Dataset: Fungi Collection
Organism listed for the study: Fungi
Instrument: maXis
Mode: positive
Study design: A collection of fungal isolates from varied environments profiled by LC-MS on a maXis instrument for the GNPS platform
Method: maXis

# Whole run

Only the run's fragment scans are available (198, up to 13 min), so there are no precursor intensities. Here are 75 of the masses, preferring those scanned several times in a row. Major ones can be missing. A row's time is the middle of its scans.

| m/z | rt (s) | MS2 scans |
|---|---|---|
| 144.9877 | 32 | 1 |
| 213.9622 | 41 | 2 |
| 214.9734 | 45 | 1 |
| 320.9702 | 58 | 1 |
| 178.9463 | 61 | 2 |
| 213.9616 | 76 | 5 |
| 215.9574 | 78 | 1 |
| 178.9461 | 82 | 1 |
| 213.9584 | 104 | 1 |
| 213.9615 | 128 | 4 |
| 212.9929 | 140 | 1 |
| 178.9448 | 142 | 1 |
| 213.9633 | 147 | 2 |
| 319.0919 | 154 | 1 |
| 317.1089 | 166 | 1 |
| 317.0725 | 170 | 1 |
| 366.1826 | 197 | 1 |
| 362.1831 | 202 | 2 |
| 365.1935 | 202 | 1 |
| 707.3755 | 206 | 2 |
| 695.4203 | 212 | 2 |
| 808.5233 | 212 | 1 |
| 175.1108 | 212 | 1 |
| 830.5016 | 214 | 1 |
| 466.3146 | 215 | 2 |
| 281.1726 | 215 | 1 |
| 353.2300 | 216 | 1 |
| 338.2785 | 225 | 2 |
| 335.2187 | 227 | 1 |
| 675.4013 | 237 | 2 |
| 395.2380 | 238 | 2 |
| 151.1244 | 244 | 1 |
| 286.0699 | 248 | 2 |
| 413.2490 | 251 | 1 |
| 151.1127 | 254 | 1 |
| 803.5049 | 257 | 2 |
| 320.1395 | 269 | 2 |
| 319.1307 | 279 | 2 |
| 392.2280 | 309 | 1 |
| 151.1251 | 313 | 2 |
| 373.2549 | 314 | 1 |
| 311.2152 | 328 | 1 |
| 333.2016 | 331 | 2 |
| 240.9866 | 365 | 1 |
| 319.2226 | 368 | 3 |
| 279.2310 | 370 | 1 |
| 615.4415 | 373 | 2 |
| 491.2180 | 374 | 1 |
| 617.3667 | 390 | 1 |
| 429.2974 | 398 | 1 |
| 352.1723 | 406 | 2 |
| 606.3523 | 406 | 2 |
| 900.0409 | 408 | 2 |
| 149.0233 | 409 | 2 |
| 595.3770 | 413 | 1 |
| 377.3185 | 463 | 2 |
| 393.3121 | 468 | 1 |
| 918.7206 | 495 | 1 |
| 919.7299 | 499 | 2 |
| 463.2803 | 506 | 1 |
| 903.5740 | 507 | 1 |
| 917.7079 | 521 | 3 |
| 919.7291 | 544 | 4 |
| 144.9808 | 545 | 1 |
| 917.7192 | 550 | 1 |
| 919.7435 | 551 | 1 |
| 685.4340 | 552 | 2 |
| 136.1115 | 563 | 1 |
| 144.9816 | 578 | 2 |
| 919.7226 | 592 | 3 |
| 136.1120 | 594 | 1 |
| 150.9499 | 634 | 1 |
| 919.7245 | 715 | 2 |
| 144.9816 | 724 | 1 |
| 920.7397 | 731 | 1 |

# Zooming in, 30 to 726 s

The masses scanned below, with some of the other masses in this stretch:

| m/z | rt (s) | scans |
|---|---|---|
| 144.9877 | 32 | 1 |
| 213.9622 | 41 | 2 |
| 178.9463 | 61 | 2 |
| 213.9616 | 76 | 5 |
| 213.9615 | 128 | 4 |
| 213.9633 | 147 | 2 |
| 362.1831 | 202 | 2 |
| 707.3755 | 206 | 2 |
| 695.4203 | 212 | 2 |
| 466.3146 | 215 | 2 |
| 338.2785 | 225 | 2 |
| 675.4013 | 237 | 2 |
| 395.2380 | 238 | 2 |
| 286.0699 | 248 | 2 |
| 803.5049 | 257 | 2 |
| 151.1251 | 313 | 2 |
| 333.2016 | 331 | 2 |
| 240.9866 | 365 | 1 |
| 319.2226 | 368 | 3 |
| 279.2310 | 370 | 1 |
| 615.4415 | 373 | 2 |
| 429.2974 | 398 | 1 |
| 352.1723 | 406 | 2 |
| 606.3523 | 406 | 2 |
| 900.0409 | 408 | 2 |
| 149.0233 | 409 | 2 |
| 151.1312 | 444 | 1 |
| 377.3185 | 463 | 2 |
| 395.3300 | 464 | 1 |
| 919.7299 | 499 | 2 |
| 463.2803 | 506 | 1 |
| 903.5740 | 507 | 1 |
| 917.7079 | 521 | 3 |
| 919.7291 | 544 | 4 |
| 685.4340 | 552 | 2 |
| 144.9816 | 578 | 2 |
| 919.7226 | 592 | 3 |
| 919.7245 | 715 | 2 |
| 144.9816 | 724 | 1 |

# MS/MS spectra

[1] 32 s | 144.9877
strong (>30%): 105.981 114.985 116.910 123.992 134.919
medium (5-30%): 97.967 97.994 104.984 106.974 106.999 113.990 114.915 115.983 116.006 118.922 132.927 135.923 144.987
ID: Reads as inorganic or metal-containing ion. Confidence 0.80.

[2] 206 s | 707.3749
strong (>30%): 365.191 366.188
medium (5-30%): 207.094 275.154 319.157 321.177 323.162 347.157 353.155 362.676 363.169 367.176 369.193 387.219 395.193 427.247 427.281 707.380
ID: Tentative formulas, best first: C34H60O13P+, score 0.10.

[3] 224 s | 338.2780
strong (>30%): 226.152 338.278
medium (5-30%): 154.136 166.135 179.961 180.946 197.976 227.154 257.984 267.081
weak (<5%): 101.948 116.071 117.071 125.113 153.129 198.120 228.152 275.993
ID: Low-mass fragments fit 153.129 C10H17O+, 116.071 C5H10NO2+.

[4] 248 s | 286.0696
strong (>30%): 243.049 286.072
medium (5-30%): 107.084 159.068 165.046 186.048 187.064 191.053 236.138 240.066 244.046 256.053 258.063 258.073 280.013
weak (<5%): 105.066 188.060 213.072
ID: Precursor loses CH2O2 to 240.066.

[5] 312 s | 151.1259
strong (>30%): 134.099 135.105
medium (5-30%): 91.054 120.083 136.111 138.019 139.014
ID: Precursor loses NH3 to 134.099, CH5N to 120.083.

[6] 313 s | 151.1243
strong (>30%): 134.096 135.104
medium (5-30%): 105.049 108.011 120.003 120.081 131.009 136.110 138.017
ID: Tentative formulas, best first: C9H15N2+, score 0.64. Top candidate: [M+H]+ of C9H14N2. Assuming C9H15N2+: assigned ions: 134.096 C9H12N+, 120.081 C8H10N+.

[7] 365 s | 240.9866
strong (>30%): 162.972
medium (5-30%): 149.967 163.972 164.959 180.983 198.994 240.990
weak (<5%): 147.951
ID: Reads as inorganic or metal-containing ion. Confidence 0.80.

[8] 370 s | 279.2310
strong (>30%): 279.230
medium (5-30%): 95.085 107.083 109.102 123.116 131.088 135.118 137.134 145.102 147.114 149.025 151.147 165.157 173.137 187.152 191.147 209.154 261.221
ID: Composition C18H31O2+; not identified further.

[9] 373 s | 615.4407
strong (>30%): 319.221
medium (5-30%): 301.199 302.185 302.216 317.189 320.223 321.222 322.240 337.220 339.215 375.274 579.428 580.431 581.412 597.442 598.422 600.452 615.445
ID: Unassigned.

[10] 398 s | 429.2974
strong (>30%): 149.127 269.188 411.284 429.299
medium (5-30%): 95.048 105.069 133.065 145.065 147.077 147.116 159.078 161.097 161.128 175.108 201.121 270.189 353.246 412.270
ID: Tentative formulas, best first: C22H41N2O6+, score 0.58. Top candidate: [M+H]+ of C22H40N2O6. Assuming C22H41N2O6+: fragment formulas: 412.270 C22H38NO6+, 411.284 C22H39N2O5+, 353.246 C19H33N2O4+, 201.121 C9H17N2O3+, 175.108 C7H15N2O3+, 161.128 C7H17N2O2+, 161.097 C11H13O+, 149.127 C6H17N2O2+, 147.116 C11H15+, 147.077 C5H11N2O3+, 145.065 C10H9O+, 133.065 C9H9O+, 105.069 C8H9+, 95.048 C6H7O+. Precursor loses NH3 to 412.270.

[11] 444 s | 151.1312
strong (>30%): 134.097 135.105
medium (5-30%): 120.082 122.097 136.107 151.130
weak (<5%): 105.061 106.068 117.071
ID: Unknown.

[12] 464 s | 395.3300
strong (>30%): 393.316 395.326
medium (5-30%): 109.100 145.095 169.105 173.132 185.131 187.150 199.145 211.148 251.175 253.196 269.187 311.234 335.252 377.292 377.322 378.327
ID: Ion formula probably C28H43O+.

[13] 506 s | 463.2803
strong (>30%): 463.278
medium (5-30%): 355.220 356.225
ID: Ion C28H40NaO4+, likely [M+Na]+ of C28H40O4; structure open. Confidence 0.75.
Chance of each structure for C28H40O4 [M+Na]+:
0.48 Jiangxienone, CC(C)C(C)C=CC(C)C1CCC2C(=CC(=O)OC3(C)CCC=CC3=O)C(=O)CCC21C
0.52 none of these
Peaks:
355.220 C21H32NaO3+
463.278 C28H40NaO4+ precursor

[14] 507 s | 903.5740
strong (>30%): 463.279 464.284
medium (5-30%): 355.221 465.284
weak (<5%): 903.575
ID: Elutes with scan 13, and the two masses fit one molecule, C28H40O4, as [M+Na]+ there and [2M+Na]+ here. That would make the ion C56H80NaO8+.
Peaks:
355.221 C21H32NaO3+
903.575 C56H80NaO8+ precursor

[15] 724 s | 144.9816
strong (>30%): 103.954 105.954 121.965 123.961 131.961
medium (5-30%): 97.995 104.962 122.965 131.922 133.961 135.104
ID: Reads as inorganic or metal-containing ion. Confidence 0.80.

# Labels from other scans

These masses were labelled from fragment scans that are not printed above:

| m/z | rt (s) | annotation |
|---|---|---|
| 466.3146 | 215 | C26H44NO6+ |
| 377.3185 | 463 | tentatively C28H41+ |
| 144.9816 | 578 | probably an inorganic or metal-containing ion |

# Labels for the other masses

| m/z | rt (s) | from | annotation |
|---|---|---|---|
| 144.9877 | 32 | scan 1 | probably an inorganic or metal-containing ion |
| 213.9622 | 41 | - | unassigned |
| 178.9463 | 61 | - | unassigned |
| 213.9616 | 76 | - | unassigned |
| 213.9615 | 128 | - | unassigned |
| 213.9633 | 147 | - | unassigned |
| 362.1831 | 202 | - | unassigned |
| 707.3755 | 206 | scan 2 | unassigned |
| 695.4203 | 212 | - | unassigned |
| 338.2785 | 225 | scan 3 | unassigned |
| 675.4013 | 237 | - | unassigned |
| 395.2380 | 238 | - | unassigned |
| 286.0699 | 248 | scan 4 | unassigned |
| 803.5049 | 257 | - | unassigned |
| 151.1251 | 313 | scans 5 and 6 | unassigned |
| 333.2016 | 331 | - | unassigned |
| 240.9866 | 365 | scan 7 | probably an inorganic or metal-containing ion |
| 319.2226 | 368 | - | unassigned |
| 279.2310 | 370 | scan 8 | probably C18H31O2+ |
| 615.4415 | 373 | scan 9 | unassigned |
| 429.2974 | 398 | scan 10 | unassigned |
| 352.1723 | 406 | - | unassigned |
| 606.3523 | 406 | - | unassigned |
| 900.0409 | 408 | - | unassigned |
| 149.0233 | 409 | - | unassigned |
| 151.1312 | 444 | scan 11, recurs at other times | unassigned (perhaps background, or a peak's tail) |
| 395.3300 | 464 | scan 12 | tentatively C28H43O+ |
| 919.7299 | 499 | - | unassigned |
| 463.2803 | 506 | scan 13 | probably C28H40O4 [M+Na]+ |
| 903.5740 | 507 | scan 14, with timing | probably [2M+Na]+ of the molecule that gives 463.2803 (C28H40O4) |
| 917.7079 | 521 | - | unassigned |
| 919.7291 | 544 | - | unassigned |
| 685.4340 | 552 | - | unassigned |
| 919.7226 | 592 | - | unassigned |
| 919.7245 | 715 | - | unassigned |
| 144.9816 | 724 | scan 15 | probably an inorganic or metal-containing ion |

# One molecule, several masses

- At 506 s, 2 masses probably come from one molecule, C28H40O4: 463.2803 [M+Na]+ and 903.5740 [2M+Na]+.